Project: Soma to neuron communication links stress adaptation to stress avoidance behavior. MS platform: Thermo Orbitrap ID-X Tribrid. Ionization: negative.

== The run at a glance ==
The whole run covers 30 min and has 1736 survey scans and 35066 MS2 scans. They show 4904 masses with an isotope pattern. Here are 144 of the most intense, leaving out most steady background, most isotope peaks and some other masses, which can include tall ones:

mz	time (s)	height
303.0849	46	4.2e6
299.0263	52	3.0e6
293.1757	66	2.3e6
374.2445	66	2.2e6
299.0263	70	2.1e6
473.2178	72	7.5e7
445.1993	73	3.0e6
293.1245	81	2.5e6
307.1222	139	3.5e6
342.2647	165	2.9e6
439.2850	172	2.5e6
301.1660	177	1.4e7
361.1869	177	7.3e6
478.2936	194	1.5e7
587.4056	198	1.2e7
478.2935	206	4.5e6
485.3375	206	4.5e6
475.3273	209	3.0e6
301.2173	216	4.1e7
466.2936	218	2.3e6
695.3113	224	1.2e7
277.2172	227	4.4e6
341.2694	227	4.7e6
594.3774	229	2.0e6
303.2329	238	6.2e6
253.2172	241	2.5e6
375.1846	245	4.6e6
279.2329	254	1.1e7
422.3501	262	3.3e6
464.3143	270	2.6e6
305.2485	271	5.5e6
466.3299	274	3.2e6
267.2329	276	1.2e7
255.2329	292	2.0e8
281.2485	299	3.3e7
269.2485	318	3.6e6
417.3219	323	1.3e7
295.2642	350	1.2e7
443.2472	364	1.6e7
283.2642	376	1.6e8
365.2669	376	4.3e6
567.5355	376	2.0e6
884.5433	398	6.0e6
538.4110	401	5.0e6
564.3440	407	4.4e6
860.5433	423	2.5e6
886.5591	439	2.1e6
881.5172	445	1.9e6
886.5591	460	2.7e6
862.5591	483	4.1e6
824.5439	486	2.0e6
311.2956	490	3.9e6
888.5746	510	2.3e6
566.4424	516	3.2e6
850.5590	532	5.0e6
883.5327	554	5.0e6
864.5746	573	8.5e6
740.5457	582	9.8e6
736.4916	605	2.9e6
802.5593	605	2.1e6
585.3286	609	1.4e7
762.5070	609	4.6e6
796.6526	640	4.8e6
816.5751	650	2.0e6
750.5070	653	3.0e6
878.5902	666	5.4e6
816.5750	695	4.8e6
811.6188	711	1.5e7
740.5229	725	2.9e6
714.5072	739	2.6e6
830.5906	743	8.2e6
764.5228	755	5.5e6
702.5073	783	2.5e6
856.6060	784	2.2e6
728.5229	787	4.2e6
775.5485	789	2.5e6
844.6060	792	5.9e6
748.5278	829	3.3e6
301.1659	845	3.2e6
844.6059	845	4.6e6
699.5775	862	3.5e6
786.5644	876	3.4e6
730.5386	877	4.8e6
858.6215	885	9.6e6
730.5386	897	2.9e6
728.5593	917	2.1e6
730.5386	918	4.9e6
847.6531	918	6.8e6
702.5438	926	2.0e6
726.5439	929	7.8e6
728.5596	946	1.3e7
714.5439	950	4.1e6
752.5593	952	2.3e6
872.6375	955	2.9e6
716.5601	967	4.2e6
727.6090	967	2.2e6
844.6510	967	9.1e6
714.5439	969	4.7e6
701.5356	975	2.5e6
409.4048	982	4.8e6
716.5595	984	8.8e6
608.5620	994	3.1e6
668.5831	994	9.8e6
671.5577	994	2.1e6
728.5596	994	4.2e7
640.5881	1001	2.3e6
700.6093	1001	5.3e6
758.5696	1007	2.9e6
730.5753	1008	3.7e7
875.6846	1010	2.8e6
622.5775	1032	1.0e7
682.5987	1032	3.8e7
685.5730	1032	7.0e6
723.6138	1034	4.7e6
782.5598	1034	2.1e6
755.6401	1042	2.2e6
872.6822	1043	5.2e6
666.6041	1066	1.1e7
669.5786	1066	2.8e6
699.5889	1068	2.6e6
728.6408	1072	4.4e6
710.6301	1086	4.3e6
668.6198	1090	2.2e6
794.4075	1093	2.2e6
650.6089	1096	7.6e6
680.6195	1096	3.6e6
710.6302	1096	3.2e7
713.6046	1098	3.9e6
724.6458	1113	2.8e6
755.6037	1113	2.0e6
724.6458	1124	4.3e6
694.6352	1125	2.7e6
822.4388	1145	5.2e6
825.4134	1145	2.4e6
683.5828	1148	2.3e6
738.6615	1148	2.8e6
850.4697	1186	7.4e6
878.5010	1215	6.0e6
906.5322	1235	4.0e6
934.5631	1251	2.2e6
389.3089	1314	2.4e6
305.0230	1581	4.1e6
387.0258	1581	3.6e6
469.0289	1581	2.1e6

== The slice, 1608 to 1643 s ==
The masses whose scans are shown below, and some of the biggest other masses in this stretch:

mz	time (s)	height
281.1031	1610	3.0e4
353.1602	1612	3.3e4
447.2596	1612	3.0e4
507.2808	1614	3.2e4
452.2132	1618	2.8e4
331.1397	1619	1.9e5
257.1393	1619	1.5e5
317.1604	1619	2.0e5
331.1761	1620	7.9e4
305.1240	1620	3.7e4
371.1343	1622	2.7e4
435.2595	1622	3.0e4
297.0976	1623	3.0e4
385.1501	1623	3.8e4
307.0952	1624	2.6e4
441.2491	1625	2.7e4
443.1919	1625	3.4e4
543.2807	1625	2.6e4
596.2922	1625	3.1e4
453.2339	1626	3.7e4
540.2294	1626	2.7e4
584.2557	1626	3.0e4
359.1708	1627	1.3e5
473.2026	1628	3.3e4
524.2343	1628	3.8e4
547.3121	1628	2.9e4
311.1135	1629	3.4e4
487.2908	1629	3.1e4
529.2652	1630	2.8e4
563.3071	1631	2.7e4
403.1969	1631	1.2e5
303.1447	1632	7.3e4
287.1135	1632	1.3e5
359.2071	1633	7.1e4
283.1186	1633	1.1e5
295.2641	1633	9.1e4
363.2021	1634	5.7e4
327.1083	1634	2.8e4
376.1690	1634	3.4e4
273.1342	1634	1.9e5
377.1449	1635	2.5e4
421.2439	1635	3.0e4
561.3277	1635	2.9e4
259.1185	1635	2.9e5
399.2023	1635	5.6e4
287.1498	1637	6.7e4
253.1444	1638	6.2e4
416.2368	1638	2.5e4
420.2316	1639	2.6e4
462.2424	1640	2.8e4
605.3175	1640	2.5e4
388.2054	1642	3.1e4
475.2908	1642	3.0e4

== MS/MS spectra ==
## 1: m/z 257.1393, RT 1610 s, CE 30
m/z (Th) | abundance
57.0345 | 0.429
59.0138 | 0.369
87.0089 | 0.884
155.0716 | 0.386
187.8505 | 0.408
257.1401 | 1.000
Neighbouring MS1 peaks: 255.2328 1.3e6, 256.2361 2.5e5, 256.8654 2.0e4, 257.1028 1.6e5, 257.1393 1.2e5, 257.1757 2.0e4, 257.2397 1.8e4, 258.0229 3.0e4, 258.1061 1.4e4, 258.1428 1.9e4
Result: Assigned product ions: 155.0716 C8H11O3-, 87.0089 C3H3O3-, 57.0345 C3H5O-. The ion is C13H21O5-.

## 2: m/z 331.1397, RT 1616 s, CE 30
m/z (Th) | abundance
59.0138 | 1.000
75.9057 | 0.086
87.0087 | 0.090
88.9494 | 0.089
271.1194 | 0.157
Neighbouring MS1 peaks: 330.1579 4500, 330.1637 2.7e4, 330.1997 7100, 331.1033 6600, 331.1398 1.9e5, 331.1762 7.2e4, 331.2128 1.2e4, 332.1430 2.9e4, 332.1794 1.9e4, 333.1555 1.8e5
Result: Peaks explained: 271.1194 C13H19O6-, 59.0138 C2H3O2-. The ion is C15H23O8-.

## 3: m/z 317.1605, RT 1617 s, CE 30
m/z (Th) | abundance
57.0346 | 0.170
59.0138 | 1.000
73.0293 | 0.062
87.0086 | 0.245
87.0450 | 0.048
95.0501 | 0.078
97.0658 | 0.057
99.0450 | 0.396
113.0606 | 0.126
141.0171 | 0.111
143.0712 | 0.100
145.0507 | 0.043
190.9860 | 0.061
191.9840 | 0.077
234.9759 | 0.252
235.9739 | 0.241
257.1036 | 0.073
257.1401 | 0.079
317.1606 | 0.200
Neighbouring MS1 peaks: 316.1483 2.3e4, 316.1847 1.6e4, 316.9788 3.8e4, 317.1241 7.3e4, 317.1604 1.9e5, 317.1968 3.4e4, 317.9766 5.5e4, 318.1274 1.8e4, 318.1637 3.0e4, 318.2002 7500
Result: Peaks explained: 99.0450 C5H7O2-, 87.0086 C3H3O3-, 59.0138 C2H3O2-. Best ion formula, uncertain: C15H25O7-.

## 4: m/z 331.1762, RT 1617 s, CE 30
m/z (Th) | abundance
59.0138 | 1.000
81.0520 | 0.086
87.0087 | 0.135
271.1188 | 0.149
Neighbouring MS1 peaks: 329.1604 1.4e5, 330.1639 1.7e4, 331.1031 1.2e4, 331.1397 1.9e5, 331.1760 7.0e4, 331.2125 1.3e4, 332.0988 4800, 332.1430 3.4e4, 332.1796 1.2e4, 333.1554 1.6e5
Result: Assigned ions: 271.1188 C13H19O6-, 87.0087 C3H3O3-, 59.0138 C2H3O2-. The ion is C16H27O7-.

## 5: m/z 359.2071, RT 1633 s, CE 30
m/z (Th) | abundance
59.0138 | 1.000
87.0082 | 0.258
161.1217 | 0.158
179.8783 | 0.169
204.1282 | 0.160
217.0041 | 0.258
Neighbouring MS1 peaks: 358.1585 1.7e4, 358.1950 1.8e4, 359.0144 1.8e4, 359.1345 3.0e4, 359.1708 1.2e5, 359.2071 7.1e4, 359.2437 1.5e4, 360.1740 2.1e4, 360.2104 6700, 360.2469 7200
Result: Best ion formula, uncertain: C18H31O7-. This scan alone may not settle the call. The spectrum may be mixed.

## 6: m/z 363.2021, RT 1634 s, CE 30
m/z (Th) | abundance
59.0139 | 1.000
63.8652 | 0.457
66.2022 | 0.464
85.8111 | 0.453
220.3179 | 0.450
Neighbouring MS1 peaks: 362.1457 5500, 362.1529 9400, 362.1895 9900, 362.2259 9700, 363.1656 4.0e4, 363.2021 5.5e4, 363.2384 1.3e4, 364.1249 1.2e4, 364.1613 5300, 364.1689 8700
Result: The ion is C17H31O8-. This scan alone may not settle the call. Some main peaks are unassigned, so the spectrum may be mixed. The spectrum may be mixed.

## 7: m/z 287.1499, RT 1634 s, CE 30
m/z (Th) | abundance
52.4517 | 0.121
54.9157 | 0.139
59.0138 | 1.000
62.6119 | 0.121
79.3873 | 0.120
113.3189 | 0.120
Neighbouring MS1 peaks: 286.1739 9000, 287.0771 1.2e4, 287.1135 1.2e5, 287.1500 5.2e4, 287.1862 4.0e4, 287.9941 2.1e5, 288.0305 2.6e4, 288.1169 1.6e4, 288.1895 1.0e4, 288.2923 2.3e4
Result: Best ion formula, uncertain: C14H23O6-. The spectrum may be mixed.

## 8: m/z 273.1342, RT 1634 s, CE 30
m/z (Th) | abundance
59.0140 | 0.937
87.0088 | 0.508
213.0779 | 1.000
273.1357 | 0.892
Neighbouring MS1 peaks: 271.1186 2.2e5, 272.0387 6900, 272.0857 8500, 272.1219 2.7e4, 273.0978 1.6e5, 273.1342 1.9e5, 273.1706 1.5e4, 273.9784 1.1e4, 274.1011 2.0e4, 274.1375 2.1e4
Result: Peaks explained: 87.0088 C3H3O3-, 59.0140 C2H3O2-. The ion is C13H21O6-.

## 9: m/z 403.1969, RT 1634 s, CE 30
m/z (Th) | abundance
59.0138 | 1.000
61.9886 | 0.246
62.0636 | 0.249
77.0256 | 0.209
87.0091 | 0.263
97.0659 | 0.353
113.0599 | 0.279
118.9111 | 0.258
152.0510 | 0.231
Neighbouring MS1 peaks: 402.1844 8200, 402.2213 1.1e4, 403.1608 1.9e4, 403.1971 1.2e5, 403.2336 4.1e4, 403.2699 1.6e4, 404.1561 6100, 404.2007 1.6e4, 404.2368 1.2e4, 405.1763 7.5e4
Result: Best ion formula, uncertain: C19H31O9-. This scan alone may not settle the call.

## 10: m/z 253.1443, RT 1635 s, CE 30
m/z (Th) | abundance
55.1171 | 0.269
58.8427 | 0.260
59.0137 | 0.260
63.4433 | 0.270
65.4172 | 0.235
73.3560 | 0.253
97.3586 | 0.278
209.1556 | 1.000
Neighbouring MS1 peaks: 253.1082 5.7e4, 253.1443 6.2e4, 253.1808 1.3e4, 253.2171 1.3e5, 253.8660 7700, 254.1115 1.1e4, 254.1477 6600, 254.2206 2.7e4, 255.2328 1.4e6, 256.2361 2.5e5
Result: Mass differences fit CO2 to 209.1556. Fragments: 209.1556 C13H21O2-, 59.0137 C2H3O2-. Ion C14H21O4-, likely [M-H]- of C14H22O4; structure open. The spectrum may be mixed.

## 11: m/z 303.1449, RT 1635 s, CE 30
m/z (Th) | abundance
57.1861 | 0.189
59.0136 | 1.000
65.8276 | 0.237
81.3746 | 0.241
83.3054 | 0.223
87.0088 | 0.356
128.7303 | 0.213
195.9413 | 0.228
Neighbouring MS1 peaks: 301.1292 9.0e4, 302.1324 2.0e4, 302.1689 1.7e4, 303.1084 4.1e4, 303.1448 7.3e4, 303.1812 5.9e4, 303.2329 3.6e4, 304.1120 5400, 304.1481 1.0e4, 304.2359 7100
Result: Peaks explained: 87.0088 C3H3O3-, 59.0136 C2H3O2-. Best ion formula, uncertain: C14H23O7-. The spectrum may be mixed.

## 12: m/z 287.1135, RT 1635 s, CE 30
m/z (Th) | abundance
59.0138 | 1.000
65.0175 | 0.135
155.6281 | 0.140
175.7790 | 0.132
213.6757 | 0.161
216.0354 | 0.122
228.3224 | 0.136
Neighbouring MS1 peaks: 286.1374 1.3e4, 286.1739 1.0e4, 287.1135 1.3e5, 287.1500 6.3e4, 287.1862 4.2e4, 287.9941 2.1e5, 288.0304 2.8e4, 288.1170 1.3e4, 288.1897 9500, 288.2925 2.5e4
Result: Best ion formula, uncertain: C13H19O7-.

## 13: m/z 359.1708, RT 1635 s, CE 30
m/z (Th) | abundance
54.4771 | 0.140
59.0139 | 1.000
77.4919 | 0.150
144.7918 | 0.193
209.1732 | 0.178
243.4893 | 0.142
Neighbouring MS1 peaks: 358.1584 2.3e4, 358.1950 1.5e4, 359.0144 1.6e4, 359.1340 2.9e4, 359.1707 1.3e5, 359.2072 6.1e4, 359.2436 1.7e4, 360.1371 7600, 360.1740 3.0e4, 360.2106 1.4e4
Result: The ion is C17H27O8-. This scan alone may not settle the call. The spectrum may be mixed.

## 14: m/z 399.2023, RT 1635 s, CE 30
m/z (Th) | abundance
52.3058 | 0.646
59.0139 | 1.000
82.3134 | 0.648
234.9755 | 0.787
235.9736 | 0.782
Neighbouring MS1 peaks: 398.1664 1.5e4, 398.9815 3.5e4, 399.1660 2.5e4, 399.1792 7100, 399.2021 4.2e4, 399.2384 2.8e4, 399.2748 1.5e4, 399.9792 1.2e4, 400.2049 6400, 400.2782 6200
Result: Best ion formula, uncertain: C20H31O8-. This scan alone may not settle the call. Some main peaks are unassigned, so the spectrum may be mixed. The spectrum may be mixed.

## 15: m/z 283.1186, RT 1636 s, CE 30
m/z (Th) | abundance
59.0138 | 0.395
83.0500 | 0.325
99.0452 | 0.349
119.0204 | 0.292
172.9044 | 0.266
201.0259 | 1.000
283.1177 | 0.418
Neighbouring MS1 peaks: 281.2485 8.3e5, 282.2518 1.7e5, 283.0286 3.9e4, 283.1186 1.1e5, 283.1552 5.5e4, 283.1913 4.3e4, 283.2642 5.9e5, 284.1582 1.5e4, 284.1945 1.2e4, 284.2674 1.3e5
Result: Best ion formula, uncertain: C14H19O6-. Another ion of the same compound would help confirm this. The spectrum may be mixed.

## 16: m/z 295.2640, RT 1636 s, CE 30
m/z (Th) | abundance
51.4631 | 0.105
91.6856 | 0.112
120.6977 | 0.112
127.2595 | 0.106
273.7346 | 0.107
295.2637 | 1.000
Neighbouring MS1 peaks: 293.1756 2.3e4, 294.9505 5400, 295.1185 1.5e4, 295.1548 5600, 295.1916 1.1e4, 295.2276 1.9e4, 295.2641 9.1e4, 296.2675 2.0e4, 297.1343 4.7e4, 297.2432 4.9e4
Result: Best ion formula, uncertain: C19H35O2-. This scan alone may not settle the call.

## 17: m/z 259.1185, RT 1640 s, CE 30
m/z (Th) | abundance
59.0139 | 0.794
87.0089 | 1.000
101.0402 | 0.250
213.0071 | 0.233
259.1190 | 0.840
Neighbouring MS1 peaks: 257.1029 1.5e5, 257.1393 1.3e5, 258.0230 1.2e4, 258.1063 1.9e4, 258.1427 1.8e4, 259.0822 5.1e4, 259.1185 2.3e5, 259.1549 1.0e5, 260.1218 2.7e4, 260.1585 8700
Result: Fragment formulas: 101.0402 C8H5-, 87.0089 C3H3O3-, 59.0139 C2H3O2-. The ion is C12H19O6-.
Candidates for C12H20O6 [M-H]-, with the chance of each: CC(=O)OCCCC(O)CC1CC(O)CC(=O)O1 0.13 | 8-[(2S,4S)-2,4-dihydroxy-3-oxooxolan-2-yl]octanoic acid, O=C(O)CCCCCCCC1(O)OCC(O)C1=O 0.11 | 2-heptyl-1,3-dioxolane-4,5-dicarboxylic acid, CCCCCCCC1OC(C(=O)O)C(C(=O)O)O1 0.04 | none of these 0.72

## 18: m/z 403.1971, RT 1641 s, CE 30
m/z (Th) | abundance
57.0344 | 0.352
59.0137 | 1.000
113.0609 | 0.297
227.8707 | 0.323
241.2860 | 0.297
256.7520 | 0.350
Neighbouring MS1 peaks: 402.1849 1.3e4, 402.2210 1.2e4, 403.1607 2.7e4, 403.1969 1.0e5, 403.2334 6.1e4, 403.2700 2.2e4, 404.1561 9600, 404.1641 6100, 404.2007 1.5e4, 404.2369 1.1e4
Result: Fragments: 113.0609 C6H9O2-, 59.0137 C2H3O2-, 57.0344 C3H5O-. The ion is C19H31O9-.

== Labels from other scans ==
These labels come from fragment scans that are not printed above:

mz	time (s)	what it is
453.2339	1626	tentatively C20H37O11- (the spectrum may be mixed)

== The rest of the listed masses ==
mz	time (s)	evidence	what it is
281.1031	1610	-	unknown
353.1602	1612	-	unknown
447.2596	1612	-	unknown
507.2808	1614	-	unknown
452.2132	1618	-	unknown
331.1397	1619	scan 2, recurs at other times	C15H23O8- (perhaps background, or a peak's tail)
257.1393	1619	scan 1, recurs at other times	C13H21O5- (perhaps background, or a peak's tail)
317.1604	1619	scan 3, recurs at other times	tentatively C15H25O7- (perhaps background, or a peak's tail)
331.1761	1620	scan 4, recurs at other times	C16H27O7- (perhaps background, or a peak's tail)
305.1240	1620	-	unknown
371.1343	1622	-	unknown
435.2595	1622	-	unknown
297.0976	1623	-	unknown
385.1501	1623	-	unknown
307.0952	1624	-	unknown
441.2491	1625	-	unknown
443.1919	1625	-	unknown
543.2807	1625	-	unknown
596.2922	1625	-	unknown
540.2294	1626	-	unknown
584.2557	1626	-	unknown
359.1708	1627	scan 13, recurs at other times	probably C17H27O8- (the spectrum may be mixed) (perhaps background, or a peak's tail)
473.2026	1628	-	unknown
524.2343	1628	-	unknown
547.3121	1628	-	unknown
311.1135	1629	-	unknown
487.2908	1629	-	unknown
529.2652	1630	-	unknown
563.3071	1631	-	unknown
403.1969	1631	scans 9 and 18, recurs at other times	tentatively C19H31O9- (perhaps background, or a peak's tail)
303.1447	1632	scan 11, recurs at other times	tentatively C14H23O7- (the spectrum may be mixed) (perhaps background, or a peak's tail)
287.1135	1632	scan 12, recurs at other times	tentatively C13H19O7- (perhaps background, or a peak's tail)
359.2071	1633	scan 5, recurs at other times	tentatively C18H31O7- (the spectrum may be mixed) (perhaps background, or a peak's tail)
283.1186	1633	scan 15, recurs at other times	tentatively C14H19O6- (the spectrum may be mixed) (perhaps background, or a peak's tail)
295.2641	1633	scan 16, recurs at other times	tentatively C19H35O2- (perhaps background, or a peak's tail)
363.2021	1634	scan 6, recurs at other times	probably C17H31O8- (the spectrum may be mixed) (perhaps background, or a peak's tail)
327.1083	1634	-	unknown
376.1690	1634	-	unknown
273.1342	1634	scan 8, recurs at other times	C13H21O6- (perhaps background, or a peak's tail)
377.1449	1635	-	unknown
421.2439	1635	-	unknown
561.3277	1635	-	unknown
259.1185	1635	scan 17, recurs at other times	C12H19O6- (perhaps background, or a peak's tail)
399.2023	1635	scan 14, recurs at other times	tentatively C20H31O8- (the spectrum may be mixed) (perhaps background, or a peak's tail)
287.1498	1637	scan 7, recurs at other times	tentatively C14H23O6- (the spectrum may be mixed) (perhaps background, or a peak's tail)
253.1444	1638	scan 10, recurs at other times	probably C14H22O4 [M-H]- (the spectrum may be mixed) (perhaps background, or a peak's tail)
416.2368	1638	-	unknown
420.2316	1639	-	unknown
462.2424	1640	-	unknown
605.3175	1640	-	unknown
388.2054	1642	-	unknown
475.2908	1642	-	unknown